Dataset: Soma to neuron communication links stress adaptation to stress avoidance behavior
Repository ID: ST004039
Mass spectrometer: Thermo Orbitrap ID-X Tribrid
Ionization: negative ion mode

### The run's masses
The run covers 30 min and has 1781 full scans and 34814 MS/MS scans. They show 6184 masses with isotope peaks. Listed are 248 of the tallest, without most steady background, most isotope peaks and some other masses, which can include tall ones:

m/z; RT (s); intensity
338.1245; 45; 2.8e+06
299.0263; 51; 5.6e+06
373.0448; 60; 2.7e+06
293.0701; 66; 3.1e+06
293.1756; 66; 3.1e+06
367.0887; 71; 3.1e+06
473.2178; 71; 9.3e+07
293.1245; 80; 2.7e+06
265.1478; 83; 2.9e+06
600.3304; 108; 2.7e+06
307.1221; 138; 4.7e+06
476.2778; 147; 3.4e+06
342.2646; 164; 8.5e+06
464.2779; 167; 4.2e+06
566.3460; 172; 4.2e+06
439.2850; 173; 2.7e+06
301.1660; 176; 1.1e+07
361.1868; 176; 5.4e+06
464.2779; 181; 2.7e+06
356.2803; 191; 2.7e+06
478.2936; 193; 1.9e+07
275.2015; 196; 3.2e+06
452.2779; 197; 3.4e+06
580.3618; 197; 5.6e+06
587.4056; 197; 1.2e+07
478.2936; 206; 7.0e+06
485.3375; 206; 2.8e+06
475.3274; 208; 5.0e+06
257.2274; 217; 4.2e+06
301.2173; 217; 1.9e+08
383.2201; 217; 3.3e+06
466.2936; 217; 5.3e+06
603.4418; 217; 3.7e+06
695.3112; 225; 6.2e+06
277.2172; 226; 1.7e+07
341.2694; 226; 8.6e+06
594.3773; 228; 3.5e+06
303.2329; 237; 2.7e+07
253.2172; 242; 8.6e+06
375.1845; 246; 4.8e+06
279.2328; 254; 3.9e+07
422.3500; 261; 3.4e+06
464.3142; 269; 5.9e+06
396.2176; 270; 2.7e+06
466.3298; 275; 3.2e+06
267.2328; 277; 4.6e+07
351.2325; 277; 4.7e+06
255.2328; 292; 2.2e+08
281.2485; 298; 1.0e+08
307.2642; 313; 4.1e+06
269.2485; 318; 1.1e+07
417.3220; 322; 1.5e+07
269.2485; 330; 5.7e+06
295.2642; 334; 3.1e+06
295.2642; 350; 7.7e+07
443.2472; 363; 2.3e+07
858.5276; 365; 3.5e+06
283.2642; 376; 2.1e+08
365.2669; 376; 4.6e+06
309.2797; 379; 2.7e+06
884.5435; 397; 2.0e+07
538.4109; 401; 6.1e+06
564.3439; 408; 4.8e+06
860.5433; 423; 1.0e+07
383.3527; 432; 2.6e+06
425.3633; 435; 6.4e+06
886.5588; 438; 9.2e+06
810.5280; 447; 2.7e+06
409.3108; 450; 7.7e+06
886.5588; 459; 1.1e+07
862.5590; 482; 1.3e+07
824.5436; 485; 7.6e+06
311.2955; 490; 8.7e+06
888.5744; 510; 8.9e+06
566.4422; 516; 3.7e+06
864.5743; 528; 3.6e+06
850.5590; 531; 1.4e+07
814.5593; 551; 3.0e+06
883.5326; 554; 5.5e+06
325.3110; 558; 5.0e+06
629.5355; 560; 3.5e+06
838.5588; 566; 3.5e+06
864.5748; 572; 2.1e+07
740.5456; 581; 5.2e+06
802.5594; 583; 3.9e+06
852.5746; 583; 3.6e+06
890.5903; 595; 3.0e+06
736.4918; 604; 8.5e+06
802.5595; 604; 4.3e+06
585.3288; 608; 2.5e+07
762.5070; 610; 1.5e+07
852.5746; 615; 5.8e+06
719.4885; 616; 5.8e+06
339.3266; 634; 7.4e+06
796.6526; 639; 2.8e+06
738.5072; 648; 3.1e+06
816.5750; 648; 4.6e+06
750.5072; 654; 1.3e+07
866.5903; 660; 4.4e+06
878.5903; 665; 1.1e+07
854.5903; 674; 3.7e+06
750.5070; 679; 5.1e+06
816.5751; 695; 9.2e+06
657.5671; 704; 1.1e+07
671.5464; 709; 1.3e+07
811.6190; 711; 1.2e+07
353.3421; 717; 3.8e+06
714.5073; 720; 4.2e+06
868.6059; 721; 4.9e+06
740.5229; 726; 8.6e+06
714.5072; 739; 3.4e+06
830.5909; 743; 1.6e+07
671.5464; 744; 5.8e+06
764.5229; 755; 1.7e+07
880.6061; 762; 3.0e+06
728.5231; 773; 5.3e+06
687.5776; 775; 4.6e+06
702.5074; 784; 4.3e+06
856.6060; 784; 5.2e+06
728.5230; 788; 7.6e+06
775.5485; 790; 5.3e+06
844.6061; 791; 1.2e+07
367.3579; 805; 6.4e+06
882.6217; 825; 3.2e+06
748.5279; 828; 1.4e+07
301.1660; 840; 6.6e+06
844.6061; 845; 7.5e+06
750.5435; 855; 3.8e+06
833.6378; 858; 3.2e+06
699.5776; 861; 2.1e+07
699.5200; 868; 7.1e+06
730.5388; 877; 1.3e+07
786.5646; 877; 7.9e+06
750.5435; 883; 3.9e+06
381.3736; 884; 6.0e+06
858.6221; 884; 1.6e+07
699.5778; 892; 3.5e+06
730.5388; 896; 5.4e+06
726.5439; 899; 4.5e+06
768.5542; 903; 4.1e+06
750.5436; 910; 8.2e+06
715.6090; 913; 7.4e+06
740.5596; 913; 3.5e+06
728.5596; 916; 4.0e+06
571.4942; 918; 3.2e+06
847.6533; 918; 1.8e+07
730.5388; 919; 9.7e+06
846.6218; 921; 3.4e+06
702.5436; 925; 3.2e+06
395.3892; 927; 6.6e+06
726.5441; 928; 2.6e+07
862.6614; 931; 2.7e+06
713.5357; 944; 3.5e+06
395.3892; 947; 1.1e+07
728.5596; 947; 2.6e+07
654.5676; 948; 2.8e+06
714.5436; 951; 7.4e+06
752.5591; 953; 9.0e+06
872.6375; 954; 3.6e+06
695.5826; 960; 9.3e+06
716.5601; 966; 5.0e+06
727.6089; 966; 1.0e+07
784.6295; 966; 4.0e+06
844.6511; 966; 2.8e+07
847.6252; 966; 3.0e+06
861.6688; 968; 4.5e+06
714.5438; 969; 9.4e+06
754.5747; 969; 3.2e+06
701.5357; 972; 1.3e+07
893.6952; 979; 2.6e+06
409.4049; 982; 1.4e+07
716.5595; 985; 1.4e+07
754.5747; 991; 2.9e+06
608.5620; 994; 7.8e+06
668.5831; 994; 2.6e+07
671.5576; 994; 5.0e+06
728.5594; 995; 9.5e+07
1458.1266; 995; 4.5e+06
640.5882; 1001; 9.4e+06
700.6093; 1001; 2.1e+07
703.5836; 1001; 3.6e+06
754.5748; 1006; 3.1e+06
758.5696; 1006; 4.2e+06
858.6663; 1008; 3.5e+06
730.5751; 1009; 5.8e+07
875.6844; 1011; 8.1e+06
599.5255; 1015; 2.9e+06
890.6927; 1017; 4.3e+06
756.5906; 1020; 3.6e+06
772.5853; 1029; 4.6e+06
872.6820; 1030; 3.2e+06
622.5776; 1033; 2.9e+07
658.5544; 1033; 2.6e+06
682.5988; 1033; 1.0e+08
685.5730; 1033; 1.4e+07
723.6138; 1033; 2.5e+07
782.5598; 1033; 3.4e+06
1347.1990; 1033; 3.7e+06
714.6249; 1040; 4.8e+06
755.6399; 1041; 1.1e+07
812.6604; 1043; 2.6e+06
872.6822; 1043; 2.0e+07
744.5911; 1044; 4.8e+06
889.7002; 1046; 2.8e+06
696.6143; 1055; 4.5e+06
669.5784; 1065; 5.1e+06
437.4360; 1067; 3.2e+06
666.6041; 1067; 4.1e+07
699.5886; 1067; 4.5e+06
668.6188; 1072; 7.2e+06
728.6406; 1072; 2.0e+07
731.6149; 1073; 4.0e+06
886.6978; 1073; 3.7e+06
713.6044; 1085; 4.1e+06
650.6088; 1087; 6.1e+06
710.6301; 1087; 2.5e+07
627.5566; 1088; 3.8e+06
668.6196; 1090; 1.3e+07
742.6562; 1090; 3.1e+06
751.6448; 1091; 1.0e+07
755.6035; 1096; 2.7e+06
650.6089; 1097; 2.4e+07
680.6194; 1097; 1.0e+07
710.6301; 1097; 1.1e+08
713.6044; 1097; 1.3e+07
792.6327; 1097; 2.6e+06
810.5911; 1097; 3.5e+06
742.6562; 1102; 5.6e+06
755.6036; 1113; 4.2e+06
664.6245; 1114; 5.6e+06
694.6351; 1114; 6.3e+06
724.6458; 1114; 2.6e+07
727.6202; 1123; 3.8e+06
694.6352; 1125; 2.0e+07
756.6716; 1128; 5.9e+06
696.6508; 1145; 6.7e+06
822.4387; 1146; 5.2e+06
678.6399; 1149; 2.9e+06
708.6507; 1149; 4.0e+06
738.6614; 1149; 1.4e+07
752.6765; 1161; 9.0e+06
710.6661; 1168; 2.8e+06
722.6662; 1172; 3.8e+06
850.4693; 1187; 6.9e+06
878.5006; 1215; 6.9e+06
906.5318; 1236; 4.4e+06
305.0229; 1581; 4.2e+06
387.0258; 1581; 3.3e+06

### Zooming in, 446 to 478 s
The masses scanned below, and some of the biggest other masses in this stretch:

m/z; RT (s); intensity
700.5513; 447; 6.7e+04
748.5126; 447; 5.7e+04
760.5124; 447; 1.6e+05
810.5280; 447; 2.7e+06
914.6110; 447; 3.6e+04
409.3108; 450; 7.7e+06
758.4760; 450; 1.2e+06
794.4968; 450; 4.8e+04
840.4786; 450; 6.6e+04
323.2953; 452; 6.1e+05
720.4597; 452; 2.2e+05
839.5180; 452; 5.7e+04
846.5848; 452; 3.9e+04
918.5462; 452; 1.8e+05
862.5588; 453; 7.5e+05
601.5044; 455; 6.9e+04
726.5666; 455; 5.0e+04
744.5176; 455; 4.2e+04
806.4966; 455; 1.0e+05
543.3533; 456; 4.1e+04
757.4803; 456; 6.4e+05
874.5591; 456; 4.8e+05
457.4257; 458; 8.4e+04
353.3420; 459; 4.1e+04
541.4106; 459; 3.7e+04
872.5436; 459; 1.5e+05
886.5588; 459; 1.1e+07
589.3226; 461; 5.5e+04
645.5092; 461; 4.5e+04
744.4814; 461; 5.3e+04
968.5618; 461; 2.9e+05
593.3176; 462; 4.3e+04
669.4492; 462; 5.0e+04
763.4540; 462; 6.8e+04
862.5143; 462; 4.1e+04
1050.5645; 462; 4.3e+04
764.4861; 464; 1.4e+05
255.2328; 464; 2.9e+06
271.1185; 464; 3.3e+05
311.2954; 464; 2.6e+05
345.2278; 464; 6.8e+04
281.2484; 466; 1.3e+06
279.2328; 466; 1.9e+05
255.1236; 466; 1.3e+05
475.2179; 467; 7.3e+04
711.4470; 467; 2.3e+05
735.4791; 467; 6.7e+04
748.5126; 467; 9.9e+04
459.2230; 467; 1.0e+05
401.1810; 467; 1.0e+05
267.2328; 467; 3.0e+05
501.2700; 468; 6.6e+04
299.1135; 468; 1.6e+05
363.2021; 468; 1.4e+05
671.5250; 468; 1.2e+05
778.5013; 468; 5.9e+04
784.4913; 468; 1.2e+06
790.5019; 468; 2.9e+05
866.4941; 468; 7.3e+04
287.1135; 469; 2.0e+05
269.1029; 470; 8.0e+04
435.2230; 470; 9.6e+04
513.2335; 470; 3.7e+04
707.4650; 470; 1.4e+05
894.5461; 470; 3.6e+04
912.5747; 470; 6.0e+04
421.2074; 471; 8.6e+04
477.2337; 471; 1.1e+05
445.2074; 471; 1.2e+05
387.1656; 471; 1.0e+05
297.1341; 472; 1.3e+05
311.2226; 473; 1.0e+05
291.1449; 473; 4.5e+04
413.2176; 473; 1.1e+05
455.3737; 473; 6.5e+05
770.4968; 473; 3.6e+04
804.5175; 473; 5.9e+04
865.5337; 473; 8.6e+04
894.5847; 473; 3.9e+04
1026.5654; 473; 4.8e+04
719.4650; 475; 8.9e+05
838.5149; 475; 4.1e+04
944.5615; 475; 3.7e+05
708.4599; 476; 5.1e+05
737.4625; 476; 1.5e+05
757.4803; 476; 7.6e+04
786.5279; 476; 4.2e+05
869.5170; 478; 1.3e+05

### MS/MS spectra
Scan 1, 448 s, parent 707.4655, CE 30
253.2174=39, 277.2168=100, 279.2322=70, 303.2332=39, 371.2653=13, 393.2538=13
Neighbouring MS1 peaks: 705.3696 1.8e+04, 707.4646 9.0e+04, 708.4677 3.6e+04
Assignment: C40H68O8P-; most likely C40H69O8P as [M-H]-. No structure assigned. Class: Glycerophospholipids.
Structure candidates for C40H69O8P [M-H]-, most likely first: CCC=CCC=CCC=CCC=CCCCCCCC(=O)OC(COC(=O)CCCCCCCC=CCCCCCC)COP(=O)(O)OC: 0.15; CCC=CCC=CCC=CCCCCCCCC(=O)OCC(COP(=O)(O)OC)OC(=O)CCCCCCCC=CCC=CCCCCC (in silico): 0.06; CCC=CCC=CCC=CCC=CCCCCC(=O)OC(COC(=O)CCCCCCCC=CCCCCCCC)COP(=O)(O)OCC: 0.05; something else: 0.74

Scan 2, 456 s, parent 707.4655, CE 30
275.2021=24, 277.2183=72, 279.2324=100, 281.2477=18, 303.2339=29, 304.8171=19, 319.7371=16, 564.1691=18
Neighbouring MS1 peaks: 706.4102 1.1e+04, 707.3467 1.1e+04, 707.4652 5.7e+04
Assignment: Lipid PA 37:5 (C40H69O8P, [M-H]-); chains and positions are not fixed.

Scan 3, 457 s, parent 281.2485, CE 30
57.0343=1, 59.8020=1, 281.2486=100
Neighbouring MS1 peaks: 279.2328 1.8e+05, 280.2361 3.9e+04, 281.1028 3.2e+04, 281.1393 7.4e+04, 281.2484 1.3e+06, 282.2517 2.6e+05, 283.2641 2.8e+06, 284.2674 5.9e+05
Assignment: Best ion formula, uncertain: C18H33O2-. A better scan would help confirm this.

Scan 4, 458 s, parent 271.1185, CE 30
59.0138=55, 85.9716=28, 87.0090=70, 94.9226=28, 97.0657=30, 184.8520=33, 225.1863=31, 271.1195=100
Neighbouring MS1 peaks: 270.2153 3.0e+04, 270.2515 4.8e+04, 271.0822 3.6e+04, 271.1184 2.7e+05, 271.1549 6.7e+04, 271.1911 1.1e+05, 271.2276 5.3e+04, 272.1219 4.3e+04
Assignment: Ion formula C13H19O6-; adduct and structure open. A better scan would help confirm this.

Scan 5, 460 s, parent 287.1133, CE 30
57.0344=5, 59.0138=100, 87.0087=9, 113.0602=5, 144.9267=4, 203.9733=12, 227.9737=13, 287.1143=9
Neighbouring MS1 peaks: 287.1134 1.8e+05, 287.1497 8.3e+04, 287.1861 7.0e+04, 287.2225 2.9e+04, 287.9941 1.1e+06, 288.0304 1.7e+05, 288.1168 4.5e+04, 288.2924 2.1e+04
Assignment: Best ion formula, uncertain: C13H19O7-. The spectrum may be mixed.

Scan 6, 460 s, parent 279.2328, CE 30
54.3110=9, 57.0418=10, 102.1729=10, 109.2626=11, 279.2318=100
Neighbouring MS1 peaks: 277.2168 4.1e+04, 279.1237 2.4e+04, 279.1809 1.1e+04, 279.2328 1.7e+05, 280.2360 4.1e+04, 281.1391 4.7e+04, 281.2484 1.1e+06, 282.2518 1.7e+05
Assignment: Ion formula C18H31O2-; adduct and structure open. May be an in-source fragment.

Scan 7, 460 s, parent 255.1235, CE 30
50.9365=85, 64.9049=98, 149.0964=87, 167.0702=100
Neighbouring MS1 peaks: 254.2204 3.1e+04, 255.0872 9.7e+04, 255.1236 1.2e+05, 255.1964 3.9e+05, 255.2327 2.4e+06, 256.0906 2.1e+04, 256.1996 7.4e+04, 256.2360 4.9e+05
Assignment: Best ion formula, uncertain: C13H19O5-. The spectrum may be mixed.

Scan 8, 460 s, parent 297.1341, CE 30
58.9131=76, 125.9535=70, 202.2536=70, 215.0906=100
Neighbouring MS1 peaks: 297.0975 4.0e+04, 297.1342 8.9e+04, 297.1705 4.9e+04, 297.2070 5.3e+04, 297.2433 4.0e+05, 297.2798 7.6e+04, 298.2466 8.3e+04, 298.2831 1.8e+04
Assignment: Ion formula C15H21O6-; adduct and structure open. A better scan would help confirm this. The spectrum may be mixed.

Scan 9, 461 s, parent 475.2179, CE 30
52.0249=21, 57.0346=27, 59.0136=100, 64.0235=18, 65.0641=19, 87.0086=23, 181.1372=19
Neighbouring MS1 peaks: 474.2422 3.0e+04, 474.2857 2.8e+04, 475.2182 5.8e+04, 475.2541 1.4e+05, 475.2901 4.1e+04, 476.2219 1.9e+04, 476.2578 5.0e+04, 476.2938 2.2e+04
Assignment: Best ion formula, uncertain: C22H35O11-. The spectrum may be mixed.

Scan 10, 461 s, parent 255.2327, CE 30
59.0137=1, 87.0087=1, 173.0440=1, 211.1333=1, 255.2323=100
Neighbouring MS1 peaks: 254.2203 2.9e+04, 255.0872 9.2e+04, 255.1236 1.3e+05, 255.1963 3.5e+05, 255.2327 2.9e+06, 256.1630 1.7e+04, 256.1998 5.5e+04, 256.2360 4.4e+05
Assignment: Ion formula C16H31O2-; adduct and structure open.

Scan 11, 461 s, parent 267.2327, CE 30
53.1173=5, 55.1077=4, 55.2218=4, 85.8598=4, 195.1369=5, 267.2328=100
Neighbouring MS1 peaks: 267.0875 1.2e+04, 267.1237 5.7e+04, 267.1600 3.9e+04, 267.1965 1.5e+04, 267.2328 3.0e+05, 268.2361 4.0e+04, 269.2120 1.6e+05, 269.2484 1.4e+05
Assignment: Ion formula C17H31O2-; adduct and structure open. A better scan would help confirm this.

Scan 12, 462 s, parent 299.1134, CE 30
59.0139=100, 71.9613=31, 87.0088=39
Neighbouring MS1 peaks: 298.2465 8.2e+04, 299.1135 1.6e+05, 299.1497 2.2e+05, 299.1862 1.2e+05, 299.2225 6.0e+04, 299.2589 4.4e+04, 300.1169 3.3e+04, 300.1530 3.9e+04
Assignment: Ion formula C14H19O7-; adduct and structure open.

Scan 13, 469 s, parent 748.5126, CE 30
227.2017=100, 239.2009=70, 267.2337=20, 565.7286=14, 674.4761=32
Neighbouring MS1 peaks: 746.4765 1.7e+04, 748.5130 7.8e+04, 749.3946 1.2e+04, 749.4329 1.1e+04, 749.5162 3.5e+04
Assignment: Fragments: 239.2009 C15H27O2-, 227.2017 C14H27O2-. PC 14:0_15:1, C37H72NO8P, [M+CH3COO]-; phosphatidylcholine by its class-specific fragments. Double-bond positions are not determined.

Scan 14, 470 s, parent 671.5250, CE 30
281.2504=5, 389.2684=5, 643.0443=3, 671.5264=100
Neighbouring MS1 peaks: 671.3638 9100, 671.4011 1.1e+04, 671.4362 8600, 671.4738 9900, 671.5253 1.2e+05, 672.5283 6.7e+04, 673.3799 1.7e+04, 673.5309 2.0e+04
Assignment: Ion formula C42H71O6-; adduct and structure open.

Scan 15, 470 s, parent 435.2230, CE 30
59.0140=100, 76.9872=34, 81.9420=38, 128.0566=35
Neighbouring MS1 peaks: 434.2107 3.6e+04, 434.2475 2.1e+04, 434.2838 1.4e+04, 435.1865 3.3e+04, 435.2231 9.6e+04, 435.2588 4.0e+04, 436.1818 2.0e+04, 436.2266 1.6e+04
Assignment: Best ion formula, uncertain: C20H35O10-. The spectrum may be mixed.

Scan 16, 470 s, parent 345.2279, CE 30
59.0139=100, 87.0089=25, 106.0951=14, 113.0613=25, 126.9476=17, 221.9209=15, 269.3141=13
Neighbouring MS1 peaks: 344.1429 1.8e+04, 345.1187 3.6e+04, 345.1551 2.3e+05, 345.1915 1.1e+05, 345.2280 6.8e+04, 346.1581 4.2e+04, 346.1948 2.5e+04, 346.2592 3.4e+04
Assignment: Fragment formulas: 87.0089 C3H3O3-, 59.0139 C2H3O2-. Best ion formula, uncertain: C18H33O6-. The spectrum may be mixed.

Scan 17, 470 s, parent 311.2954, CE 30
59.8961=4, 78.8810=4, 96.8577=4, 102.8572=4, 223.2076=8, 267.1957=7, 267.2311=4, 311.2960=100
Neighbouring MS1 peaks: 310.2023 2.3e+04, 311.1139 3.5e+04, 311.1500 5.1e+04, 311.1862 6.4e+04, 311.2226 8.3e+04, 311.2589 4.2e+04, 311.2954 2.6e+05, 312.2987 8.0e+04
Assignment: Ion formula C20H39O2-; adduct and structure open. The spectrum may be mixed.

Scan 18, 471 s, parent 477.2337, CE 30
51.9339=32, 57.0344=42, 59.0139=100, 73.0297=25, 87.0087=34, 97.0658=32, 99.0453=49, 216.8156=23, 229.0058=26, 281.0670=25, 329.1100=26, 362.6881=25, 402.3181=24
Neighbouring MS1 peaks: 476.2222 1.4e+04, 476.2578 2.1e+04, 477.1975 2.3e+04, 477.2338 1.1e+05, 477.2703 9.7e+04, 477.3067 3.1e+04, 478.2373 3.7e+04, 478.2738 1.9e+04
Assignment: Best ion formula, uncertain: C22H37O11-. The spectrum may be mixed.

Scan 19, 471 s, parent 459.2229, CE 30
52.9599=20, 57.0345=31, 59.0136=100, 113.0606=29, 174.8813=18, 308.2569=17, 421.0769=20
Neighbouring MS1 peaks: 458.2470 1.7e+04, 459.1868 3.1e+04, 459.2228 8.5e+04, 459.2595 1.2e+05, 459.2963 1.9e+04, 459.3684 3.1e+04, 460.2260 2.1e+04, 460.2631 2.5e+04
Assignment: Best ion formula, uncertain: C22H35O10-. A better scan would help confirm this. The spectrum may be mixed.

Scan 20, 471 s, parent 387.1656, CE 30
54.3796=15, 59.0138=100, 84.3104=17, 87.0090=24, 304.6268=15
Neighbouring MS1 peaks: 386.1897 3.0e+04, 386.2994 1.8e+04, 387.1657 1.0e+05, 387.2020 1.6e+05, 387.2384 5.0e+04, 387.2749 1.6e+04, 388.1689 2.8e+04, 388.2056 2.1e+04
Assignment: Fragments: 87.0090 C3H3O3-, 59.0138 C2H3O2-. Ion formula C18H27O9-; adduct and structure open. The spectrum may be mixed.

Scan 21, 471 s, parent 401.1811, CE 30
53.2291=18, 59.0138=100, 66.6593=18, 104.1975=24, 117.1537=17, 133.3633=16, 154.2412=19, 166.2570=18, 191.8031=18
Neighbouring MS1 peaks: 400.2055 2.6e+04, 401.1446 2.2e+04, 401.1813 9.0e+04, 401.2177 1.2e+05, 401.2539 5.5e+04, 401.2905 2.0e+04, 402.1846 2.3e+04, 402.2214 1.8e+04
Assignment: Best ion formula, uncertain: C19H29O9-. Much of the strong signal is not assigned to this ion. The spectrum may be mixed.

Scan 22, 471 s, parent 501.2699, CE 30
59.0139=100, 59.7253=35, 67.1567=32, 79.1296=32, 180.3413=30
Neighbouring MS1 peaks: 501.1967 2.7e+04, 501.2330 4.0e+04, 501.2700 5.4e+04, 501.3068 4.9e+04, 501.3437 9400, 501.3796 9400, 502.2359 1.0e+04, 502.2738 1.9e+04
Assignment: Best ion formula, uncertain: C25H41O10-. Another ion of the same compound would help confirm this. Much of the strong signal is not assigned to this ion. The spectrum may be mixed.

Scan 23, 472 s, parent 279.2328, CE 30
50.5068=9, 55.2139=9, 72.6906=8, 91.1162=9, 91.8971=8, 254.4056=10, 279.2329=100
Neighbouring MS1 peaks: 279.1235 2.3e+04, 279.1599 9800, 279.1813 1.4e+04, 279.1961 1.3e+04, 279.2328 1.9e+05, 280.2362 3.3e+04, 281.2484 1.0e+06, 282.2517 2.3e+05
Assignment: Best ion formula, uncertain: C18H31O2-. Another ion of the same compound would help confirm this.

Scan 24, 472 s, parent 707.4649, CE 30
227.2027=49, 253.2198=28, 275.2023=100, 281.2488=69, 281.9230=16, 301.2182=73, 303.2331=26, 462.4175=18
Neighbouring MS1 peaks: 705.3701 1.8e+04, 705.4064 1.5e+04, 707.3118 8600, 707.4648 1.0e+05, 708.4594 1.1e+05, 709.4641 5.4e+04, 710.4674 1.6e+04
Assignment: C40H68O8P-; most likely C40H69O8P as [M-H]-. No structure assigned. Class: Glycerophospholipids. A better scan would help confirm this.
Structure candidates for C40H69O8P [M-H]-, most likely first: CCC=CCC=CCC=CCC=CCC=CCCCC(=O)OC(COC(=O)CCCCCCCCCCCCCC)COP(=O)(O)OCC: 0.10; CCC=CCC=CCC=CCC=CCC=CCCCC(=O)OC(COC(=O)CCCCCCCCCCCCC)COP(=O)(O)OCCC (in silico): 0.08; CCC=CCC=CCC=CCC=CCC=CCCCC(=O)OC(COC(=O)CCCCCCCCCCCCCCC)COP(=O)(O)OC: 0.03; CCC=CCC=CCC=CCC=CCCCCC(=O)OC(COC(=O)CCCCCCCC=CCCCCCCC)COP(=O)(O)OCC: 0.03; something else: 0.76

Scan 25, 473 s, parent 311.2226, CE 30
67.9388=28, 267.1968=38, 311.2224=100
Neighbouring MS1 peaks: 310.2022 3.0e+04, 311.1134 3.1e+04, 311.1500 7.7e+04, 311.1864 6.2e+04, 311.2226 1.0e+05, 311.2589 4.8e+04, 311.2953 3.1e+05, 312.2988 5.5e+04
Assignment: Ion formula C18H31O4-; adduct and structure open. A better scan would help confirm this. The spectrum may be mixed.

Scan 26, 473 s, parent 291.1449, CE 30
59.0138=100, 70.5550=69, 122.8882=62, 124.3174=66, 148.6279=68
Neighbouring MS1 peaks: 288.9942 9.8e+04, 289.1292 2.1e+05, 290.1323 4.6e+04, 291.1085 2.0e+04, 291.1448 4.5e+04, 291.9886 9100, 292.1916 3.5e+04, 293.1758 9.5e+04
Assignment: Ion formula C13H23O7-; adduct and structure open. A better scan would help confirm this. Much of the strong signal is not assigned to this ion.

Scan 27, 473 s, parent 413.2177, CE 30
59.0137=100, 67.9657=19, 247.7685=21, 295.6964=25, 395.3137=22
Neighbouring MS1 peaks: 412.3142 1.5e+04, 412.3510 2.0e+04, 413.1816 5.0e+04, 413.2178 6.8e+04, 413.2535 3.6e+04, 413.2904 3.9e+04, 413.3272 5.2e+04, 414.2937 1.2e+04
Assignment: Best ion formula, uncertain: C21H33O8-. The spectrum may be mixed.

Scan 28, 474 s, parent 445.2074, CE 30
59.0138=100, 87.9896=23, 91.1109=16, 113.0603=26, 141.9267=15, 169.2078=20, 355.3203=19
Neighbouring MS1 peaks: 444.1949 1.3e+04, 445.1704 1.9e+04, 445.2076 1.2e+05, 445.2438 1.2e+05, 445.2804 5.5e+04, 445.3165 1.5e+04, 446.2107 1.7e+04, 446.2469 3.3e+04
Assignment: Best ion formula, uncertain: C21H33O10-. A better scan would help confirm this. The spectrum may be mixed.

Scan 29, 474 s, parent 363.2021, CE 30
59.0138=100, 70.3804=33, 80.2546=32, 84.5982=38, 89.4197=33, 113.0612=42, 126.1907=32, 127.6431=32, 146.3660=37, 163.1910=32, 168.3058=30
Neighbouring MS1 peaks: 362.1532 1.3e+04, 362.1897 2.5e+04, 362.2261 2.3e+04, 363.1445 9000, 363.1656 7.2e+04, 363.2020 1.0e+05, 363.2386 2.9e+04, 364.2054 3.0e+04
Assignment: Assigned product ions: 113.0612 C6H9O2-, 59.0138 C2H3O2-. Ion formula C17H31O8-; adduct and structure open. Much of the strong signal is not assigned to this ion. The spectrum may be mixed.

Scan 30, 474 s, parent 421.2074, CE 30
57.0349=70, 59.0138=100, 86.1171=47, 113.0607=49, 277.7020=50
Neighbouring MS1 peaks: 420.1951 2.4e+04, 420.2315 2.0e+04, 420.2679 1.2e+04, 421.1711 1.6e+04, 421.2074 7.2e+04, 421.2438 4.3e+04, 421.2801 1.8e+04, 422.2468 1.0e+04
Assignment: Ion formula C19H33O10-; adduct and structure open.

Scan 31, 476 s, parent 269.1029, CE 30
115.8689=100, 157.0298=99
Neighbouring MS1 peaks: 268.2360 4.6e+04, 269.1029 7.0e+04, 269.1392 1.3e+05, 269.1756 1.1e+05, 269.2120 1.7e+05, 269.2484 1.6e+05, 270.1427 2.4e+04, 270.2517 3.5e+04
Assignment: Best ion formula, uncertain: C13H17O6-. A better scan would help confirm this. The spectrum may be mixed.

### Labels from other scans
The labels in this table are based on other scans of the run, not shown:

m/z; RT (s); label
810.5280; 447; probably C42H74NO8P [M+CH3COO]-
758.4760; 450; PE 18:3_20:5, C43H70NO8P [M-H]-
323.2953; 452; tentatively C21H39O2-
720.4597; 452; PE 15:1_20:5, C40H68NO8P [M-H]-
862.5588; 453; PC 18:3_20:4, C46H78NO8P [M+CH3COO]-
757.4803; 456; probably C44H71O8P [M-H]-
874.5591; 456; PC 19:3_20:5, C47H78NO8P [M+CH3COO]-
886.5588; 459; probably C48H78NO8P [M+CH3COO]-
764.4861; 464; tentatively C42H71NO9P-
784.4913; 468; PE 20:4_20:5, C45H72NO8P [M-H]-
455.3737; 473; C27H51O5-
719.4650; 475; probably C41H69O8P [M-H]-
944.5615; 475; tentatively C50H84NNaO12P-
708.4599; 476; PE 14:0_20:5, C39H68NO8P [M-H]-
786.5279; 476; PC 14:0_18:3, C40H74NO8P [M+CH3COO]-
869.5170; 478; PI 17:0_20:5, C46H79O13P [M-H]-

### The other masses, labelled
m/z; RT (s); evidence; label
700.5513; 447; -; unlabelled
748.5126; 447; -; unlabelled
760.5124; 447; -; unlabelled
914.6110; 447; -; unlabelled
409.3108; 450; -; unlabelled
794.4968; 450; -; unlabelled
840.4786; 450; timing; probably [M-H+CH3COONa]- of the molecule that gives 758.4760 (PE 18:3_20:5)
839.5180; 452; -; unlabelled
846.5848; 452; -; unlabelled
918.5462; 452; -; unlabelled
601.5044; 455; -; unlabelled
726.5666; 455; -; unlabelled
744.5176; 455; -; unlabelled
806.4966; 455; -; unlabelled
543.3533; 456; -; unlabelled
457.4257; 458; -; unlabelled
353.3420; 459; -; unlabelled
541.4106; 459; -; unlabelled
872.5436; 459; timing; probably [M+HCOO]- of the molecule that gives 886.5588 (C48H78NO8P)
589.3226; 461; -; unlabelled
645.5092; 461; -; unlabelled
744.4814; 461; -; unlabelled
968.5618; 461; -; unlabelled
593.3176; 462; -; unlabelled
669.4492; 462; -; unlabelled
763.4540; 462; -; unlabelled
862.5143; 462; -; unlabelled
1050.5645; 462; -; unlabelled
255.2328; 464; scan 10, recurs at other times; probably C16H31O2- (perhaps background, or a peak's tail)
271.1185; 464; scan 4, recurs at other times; probably C13H19O6- (perhaps background, or a peak's tail)
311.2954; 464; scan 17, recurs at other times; probably C20H39O2- (the spectrum may be mixed) (perhaps background, or a peak's tail)
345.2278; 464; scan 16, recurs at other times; tentatively C18H33O6- (the spectrum may be mixed) (perhaps background, or a peak's tail)
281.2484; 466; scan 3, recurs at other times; tentatively C18H33O2- (perhaps background, or a peak's tail)
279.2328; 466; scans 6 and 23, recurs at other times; probably C18H31O2- (perhaps background, or a peak's tail)
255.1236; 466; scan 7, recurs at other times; tentatively C13H19O5- (the spectrum may be mixed) (perhaps background, or a peak's tail)
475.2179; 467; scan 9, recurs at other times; tentatively C22H35O11- (the spectrum may be mixed) (perhaps background, or a peak's tail)
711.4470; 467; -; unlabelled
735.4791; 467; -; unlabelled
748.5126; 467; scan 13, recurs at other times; PC 14:0_15:1, C37H72NO8P [M+CH3COO]- (perhaps background, or a peak's tail)
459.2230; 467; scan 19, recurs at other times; tentatively C22H35O10- (the spectrum may be mixed) (perhaps background, or a peak's tail)
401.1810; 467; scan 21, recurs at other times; tentatively C19H29O9- (the spectrum may be mixed) (perhaps background, or a peak's tail)
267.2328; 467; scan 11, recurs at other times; probably C17H31O2- (perhaps background, or a peak's tail)
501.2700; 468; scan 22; tentatively C25H41O10- (the spectrum may be mixed)
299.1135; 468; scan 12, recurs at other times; C14H19O7- (perhaps background, or a peak's tail)
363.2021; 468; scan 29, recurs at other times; probably C17H31O8- (the spectrum may be mixed) (perhaps background, or a peak's tail)
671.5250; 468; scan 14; probably C42H71O6-
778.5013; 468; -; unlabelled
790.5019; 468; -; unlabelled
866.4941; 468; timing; probably [M-H+CH3COONa]- of the molecule that gives 784.4913 (PE 20:4_20:5)
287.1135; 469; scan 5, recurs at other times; tentatively C13H19O7- (the spectrum may be mixed) (perhaps background, or a peak's tail)
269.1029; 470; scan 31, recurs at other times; tentatively C13H17O6- (the spectrum may be mixed) (perhaps background, or a peak's tail)
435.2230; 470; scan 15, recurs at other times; tentatively C20H35O10- (the spectrum may be mixed) (perhaps background, or a peak's tail)
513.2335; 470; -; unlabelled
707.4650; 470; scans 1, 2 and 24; PA 37:5, C40H69O8P [M-H]-
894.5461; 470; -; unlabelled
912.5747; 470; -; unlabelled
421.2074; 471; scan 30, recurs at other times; C19H33O10- (perhaps background, or a peak's tail)
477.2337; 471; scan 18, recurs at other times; tentatively C22H37O11- (the spectrum may be mixed) (perhaps background, or a peak's tail)
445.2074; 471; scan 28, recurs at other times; tentatively C21H33O10- (the spectrum may be mixed) (perhaps background, or a peak's tail)
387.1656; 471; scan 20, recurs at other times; C18H27O9- (the spectrum may be mixed) (perhaps background, or a peak's tail)
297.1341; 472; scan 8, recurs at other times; probably C15H21O6- (the spectrum may be mixed) (perhaps background, or a peak's tail)
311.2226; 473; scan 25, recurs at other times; probably C18H31O4- (the spectrum may be mixed) (perhaps background, or a peak's tail)
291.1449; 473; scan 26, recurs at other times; probably C13H23O7- (the spectrum may be mixed) (perhaps background, or a peak's tail)
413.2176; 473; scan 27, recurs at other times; tentatively C21H33O8- (the spectrum may be mixed) (perhaps background, or a peak's tail)
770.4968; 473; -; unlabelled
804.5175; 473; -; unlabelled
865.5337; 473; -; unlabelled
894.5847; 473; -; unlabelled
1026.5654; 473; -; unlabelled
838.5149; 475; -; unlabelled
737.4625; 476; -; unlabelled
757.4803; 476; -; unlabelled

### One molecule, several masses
- At 450 s, 2 masses probably come from one molecule, PE 18:3_20:5 (C43H70NO8P): 758.4760 [M-H]- and 840.4786 [M-H+CH3COONa]-.
- At 459 s, 2 masses probably come from one molecule, C48H78NO8P: 886.5588 [M+CH3COO]- and 872.5436 [M+HCOO]-.
- At 468 s, 2 masses probably come from one molecule, PE 20:4_20:5 (C45H72NO8P): 784.4913 [M-H]- and 866.4941 [M-H+CH3COONa]-.